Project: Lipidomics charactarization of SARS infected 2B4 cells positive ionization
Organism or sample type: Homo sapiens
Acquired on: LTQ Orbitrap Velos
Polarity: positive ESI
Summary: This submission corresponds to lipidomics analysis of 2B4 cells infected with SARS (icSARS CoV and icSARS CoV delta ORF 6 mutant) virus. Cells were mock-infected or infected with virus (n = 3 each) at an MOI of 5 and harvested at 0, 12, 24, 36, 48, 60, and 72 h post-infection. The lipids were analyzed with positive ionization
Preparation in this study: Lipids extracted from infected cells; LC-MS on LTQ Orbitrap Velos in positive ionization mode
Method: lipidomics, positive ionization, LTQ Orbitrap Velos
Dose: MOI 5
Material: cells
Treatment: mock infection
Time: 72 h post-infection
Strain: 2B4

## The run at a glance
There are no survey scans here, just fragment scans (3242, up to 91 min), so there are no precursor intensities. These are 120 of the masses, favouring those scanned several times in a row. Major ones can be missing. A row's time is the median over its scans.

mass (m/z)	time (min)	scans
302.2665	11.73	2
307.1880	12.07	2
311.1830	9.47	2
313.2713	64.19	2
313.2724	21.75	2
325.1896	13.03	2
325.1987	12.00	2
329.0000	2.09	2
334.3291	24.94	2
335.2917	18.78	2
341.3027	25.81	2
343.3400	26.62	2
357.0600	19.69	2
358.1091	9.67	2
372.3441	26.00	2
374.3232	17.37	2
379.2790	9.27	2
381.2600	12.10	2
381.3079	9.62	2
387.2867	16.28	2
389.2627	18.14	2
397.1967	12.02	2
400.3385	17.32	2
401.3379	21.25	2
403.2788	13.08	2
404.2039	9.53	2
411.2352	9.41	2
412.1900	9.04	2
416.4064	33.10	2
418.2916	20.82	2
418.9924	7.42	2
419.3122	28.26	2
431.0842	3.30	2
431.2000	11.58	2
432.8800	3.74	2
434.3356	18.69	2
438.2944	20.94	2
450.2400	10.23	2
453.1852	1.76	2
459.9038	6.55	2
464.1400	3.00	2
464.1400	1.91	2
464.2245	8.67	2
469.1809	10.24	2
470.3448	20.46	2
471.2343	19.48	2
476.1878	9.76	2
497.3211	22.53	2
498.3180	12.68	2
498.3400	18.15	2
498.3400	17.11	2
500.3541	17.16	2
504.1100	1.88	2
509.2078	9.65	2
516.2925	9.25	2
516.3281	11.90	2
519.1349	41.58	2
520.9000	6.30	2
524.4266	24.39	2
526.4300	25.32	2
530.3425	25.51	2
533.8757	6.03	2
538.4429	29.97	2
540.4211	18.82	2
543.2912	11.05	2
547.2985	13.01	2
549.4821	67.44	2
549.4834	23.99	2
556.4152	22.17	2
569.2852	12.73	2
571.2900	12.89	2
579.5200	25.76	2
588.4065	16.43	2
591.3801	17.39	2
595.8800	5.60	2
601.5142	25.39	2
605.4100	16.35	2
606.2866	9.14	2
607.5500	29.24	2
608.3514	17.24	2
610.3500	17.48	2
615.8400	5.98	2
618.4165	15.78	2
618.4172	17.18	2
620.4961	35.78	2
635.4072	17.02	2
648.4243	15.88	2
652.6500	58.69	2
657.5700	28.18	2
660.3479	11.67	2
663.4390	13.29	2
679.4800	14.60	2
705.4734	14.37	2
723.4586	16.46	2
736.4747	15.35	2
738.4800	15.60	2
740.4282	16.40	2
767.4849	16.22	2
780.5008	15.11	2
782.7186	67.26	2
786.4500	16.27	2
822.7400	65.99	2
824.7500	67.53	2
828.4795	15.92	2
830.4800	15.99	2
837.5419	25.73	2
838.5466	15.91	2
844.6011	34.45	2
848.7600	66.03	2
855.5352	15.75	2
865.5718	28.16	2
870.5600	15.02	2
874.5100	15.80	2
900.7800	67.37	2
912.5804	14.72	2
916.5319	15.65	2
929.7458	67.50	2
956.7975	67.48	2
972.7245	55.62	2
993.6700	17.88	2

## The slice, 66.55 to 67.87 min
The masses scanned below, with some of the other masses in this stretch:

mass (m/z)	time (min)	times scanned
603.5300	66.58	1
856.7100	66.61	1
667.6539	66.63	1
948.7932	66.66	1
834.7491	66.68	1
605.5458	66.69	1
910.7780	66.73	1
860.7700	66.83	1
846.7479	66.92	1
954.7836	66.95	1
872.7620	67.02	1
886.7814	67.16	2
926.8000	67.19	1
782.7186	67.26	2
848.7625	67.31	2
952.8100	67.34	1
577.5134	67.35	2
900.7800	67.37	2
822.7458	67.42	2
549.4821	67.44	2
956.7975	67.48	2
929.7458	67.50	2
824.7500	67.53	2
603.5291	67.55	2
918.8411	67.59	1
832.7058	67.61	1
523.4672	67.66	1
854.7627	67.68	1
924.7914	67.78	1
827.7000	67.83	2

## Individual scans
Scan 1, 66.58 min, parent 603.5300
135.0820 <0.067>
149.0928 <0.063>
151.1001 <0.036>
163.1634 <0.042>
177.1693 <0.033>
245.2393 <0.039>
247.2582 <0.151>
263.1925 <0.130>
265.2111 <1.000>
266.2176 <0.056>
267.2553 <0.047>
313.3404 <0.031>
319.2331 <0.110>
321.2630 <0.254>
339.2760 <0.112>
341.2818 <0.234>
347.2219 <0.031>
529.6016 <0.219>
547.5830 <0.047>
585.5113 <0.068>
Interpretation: Best ion formula, uncertain: C39H71O4+. This scan alone may not settle the call. Much of the strong signal is not assigned to this ion.

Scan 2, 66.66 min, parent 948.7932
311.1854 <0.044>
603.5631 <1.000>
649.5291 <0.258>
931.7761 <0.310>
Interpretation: Best ion formula, uncertain: C61H106NO6+.
Peak formulas, by exact mass:
- m/z 603.5631 C40H75O3+

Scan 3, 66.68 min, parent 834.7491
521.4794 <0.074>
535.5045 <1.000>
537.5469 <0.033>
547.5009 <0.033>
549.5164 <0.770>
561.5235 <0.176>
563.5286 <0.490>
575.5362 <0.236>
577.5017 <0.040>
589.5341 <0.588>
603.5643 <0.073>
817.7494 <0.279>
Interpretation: Best ion formula, uncertain: C52H100NO6+. This scan alone may not settle the call. Estimated probability 0.69.
Peak formulas, by exact mass:
- m/z 535.5045 C35H67O3+
- m/z 561.5235 C37H69O3+
- m/z 575.5362 C38H71O3+
- m/z 589.5341 C35H73O6+
- m/z 603.5643 C40H75O3+
- m/z 817.7494 C52H99NO5+•

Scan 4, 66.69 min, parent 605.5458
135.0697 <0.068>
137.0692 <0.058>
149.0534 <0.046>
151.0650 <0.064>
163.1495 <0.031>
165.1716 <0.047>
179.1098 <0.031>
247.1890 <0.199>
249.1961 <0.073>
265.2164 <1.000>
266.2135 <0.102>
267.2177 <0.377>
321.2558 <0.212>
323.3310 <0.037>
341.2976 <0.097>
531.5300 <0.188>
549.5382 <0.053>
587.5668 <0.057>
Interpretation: Composition C39H73O4+; not identified further. This scan alone may not settle the call.

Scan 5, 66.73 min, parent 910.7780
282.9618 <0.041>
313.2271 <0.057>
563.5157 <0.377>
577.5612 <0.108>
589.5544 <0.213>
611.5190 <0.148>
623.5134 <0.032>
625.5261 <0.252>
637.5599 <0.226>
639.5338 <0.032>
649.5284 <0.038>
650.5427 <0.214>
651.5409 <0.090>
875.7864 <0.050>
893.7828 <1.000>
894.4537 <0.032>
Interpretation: Composition C58H104NO6+; not identified further. This scan alone may not settle the call. Estimated probability 0.95.
Peak formulas, by exact mass:
- m/z 563.5157 C40H67O+
- m/z 611.5190 C37H71O6+

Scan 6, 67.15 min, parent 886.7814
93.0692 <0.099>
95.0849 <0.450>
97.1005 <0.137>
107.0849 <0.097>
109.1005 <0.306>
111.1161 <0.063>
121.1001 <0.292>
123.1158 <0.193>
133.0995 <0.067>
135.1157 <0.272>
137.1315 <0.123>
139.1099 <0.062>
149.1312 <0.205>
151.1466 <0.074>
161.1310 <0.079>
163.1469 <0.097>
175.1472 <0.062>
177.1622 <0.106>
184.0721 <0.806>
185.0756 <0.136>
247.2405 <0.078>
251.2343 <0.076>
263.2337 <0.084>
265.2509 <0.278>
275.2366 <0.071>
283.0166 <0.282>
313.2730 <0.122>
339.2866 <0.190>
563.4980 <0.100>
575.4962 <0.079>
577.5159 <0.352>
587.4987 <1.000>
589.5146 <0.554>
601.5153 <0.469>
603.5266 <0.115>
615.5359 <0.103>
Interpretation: Lipid: TG 53:4 (C56H100O6, [M+NH4]+). Only the total of carbons and double bonds is known.
Peak formulas, by exact mass:
- m/z 93.0692 C7H9+
- m/z 95.0849 C7H11+
- m/z 97.1005 C7H13+
- m/z 107.0849 C8H11+
- m/z 109.1005 C8H13+
- m/z 111.1161 C8H15+
- m/z 121.1001 C9H13+
- m/z 123.1158 C9H15+
- m/z 133.0995 C10H13+
- m/z 135.1157 C10H15+
- m/z 137.1315 C10H17+
- m/z 139.1099 C9H15O+
- m/z 149.1312 C11H17+
- m/z 151.1466 C11H19+
- m/z 161.1310 C12H17+
- m/z 163.1469 C12H19+
- m/z 175.1472 C13H19+
- m/z 177.1622 C13H21+
- m/z 247.2405 C18H31+
- m/z 251.2343 C17H31O+
- m/z 263.2337 C18H31O+
- m/z 265.2509 C18H33O+
- m/z 275.2366 C19H31O+
- m/z 313.2730 C19H37O3+
- m/z 339.2866 C21H39O3+
- m/z 563.4980 C36H67O4+
- m/z 575.4962 C37H67O4+
- m/z 577.5159 C37H69O4+
- m/z 587.4987 C38H67O4+
- m/z 589.5146 C38H69O4+
- m/z 601.5153 C39H69O4+
- m/z 603.5266 C39H71O4+

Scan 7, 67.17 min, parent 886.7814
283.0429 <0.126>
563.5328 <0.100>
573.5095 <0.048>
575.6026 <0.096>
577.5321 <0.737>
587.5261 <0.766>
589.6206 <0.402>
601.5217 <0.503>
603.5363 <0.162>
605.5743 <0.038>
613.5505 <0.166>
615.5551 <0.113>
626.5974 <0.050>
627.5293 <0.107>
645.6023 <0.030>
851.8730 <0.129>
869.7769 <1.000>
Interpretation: Best ion formula, uncertain: C56H104NO6+. Estimated probability 0.88. Likely class: Glycerolipids.
Peak formulas, by exact mass:
- m/z 563.5328 C37H71O3+
- m/z 587.5261 C38H69NO3+•
- m/z 589.6206 C41H81O+
- m/z 613.5505 C41H73O3+
- m/z 627.5293 C41H71O4+
- m/z 869.7769 C56H103NO5+•

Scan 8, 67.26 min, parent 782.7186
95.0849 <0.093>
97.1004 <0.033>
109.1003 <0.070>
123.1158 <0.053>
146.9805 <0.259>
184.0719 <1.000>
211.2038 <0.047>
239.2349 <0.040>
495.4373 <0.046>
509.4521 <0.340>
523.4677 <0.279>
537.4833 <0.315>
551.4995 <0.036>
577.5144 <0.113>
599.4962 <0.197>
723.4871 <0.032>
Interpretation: Level 3: TG 45:0 | C48H92O6 | [M+NH4]+.
Peak formulas, by exact mass:
- m/z 95.0849 C7H11+
- m/z 109.1003 C8H13+
- m/z 123.1158 C9H15+
- m/z 211.2038 C14H27O+
- m/z 239.2349 C16H31O+
- m/z 495.4373 C31H59O4+
- m/z 509.4521 C32H61O4+
- m/z 523.4677 C33H63O4+
- m/z 537.4833 C34H65O4+

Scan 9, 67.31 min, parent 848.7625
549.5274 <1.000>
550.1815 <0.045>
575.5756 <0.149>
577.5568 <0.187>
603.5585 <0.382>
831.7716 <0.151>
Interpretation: Composition C53H102NO6+; not identified further. This scan alone may not settle the call.

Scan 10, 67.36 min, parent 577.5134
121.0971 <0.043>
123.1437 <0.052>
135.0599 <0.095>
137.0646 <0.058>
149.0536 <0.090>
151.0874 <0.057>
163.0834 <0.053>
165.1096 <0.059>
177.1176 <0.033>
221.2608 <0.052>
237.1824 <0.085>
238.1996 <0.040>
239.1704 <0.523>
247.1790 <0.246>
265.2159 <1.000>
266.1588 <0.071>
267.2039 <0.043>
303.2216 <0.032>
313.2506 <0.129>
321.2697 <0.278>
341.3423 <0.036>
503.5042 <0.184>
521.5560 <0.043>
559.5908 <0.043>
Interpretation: Composition C37H69O4+; not identified further. This scan alone may not settle the call.

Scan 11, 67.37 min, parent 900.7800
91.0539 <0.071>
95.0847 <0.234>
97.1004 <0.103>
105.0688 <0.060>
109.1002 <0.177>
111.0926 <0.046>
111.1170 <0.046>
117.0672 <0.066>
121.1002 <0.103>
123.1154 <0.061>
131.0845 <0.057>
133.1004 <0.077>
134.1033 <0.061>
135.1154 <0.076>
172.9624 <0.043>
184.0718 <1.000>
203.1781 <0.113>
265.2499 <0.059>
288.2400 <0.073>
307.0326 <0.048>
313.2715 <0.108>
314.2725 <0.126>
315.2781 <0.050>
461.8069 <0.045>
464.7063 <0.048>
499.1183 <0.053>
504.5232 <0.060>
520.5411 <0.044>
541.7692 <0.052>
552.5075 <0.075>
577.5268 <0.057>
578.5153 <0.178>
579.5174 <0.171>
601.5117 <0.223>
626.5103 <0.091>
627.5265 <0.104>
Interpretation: By mass alone: 135.1154 C10H15+, 133.1004 C10H13+, 131.0845 C10H11+, 123.1154 C9H15+, 121.1002 C9H13+, 109.1002 C8H13+, 105.0688 C8H9+, 97.1004 C7H13+, 95.0847 C7H11+, 91.0539 C7H7+. Formula: undetermined. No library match.

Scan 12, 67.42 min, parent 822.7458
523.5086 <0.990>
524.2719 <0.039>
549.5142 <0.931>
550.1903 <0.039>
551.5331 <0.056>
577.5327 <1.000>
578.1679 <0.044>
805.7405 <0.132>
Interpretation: Composition C51H100NO6+; not identified further. This scan alone may not settle the call.

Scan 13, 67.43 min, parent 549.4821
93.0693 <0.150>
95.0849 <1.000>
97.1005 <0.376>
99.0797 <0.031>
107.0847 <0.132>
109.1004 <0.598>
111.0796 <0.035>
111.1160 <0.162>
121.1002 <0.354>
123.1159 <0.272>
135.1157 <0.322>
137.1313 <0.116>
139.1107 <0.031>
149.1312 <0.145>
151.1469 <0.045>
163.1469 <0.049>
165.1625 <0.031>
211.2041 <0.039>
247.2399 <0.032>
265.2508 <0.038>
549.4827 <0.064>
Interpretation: C35H65O4+; most likely C35H66O5 as [M+H-H2O]+. No structure assigned. Estimated probability 0.91. Likely class: Glycerolipids.
Peak formulas, by exact mass:
- m/z 93.0693 C7H9+
- m/z 95.0849 C7H11+
- m/z 97.1005 C7H13+
- m/z 107.0847 C8H11+
- m/z 109.1004 C8H13+
- m/z 111.1160 C8H15+
- m/z 121.1002 C9H13+
- m/z 123.1159 C9H15+
- m/z 135.1157 C10H15+
- m/z 137.1313 C10H17+
- m/z 149.1312 C11H17+
- m/z 151.1469 C11H19+
- m/z 163.1469 C12H19+
- m/z 549.4827 precursor

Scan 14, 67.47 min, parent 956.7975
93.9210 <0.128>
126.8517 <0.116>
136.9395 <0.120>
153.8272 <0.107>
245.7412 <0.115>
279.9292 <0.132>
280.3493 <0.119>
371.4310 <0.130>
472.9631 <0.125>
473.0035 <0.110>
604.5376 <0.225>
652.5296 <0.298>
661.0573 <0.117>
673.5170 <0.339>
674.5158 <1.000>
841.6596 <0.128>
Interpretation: Best ion formula, uncertain: C63H106NO5+. This scan alone may not settle the call.

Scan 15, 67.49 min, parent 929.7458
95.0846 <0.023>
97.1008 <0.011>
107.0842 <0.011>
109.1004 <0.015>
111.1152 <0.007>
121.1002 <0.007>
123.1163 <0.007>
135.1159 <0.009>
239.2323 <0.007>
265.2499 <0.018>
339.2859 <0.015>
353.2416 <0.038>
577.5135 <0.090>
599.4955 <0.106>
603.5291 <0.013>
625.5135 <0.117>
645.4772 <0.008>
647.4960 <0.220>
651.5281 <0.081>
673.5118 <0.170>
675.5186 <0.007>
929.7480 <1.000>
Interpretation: Best ion formula, uncertain: C59H102NaO6+.
Peak formulas, by exact mass:
- m/z 95.0846 C7H11+
- m/z 97.1008 C7H13+
- m/z 107.0842 C8H11+
- m/z 109.1004 C8H13+
- m/z 135.1159 C10H15+
- m/z 353.2416 C22H34NaO2+
- m/z 673.5118 C43H70NaO4+
- m/z 929.7480 precursor

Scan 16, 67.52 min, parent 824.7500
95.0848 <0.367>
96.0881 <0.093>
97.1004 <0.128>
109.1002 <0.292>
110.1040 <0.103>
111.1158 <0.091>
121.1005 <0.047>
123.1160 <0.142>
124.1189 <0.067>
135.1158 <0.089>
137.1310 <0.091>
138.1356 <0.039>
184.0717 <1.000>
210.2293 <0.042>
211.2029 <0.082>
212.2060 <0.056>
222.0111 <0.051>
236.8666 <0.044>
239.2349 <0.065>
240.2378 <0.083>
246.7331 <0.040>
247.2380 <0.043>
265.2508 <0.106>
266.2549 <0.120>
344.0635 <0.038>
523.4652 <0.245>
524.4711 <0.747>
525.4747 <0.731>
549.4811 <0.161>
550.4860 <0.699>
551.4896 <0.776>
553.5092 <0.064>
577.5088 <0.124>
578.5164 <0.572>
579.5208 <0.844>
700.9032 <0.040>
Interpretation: By mass alone: 137.1310 C10H17+, 135.1158 C10H15+, 123.1160 C9H15+, 111.1158 C8H15+, 109.1002 C8H13+, 97.1004 C7H13+, 95.0848 C7H11+. Formula: undetermined. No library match.

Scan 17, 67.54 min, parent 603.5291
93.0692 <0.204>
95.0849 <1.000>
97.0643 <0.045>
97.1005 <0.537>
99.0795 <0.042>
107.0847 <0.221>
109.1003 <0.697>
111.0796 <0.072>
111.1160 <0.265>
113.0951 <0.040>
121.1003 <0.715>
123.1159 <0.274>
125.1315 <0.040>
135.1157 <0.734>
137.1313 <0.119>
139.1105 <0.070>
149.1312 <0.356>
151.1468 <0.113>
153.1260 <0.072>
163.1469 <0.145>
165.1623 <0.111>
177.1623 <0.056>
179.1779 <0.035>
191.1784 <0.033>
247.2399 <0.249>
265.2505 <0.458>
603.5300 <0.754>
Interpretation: C39H71O4+; most likely C39H72O5 as [M+H-H2O]+. No structure assigned. Estimated probability 0.96. Likely class: Glycerolipids.
Peak formulas, by exact mass:
- m/z 93.0692 C7H9+
- m/z 95.0849 C7H11+
- m/z 97.0643 C6H9O+
- m/z 97.1005 C7H13+
- m/z 99.0795 C6H11O+
- m/z 107.0847 C8H11+
- m/z 109.1003 C8H13+
- m/z 111.0796 C7H11O+
- m/z 111.1160 C8H15+
- m/z 121.1003 C9H13+
- m/z 123.1159 C9H15+
- m/z 125.1315 C9H17+
- m/z 135.1157 C10H15+
- m/z 137.1313 C10H17+
- m/z 139.1105 C9H15O+
- m/z 149.1312 C11H17+
- m/z 151.1468 C11H19+
- m/z 153.1260 C10H17O+
- m/z 163.1469 C12H19+
- m/z 165.1623 C12H21+
- m/z 177.1623 C13H21+
- m/z 247.2399 C18H31+
- m/z 265.2505 C18H33O+
- m/z 603.5300 precursor

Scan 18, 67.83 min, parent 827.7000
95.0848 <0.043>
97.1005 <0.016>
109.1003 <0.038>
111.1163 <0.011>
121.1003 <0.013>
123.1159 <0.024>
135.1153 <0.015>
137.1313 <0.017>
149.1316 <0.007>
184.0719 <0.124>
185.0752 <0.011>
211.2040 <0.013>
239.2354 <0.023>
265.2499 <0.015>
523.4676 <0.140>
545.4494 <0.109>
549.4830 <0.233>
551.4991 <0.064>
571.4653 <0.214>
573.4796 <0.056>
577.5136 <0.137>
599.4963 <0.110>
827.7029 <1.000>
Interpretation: By mass alone: 137.1313 C10H17+, 135.1153 C10H15+, 123.1159 C9H15+, 121.1003 C9H13+, 109.1003 C8H13+, 97.1005 C7H13+, 95.0848 C7H11+. Formula: undetermined. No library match.

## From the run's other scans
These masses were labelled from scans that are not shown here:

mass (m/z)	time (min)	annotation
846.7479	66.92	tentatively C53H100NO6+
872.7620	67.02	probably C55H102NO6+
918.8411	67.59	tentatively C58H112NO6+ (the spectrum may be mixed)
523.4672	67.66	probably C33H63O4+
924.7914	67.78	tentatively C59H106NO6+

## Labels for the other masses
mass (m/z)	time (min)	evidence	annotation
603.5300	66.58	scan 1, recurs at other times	tentatively C39H71O4+ (the spectrum may be mixed) (perhaps background, or a peak's tail)
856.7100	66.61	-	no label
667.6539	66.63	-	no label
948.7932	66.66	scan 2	tentatively C61H106NO6+
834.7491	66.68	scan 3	tentatively C52H100NO6+
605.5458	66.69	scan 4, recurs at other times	probably C39H73O4+ (perhaps background, or a peak's tail)
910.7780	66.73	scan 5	probably C58H104NO6+
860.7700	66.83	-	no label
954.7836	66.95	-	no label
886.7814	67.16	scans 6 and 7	TG 53:4, C56H100O6 [M+NH4]+
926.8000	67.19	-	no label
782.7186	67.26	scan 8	TG 45:0, C48H92O6 [M+NH4]+
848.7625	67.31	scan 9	probably C53H102NO6+
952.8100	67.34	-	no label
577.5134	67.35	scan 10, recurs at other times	probably C37H69O4+ (perhaps background, or a peak's tail)
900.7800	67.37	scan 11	no label
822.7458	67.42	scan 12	probably C51H100NO6+
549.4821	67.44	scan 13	probably C35H66O5 [M+H-H2O]+
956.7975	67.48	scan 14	tentatively C63H106NO5+
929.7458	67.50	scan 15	tentatively C59H102NaO6+
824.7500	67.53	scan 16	no label
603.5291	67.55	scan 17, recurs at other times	probably C39H72O5 [M+H-H2O]+ (perhaps background, or a peak's tail)
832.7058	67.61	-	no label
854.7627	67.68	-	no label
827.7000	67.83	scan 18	no label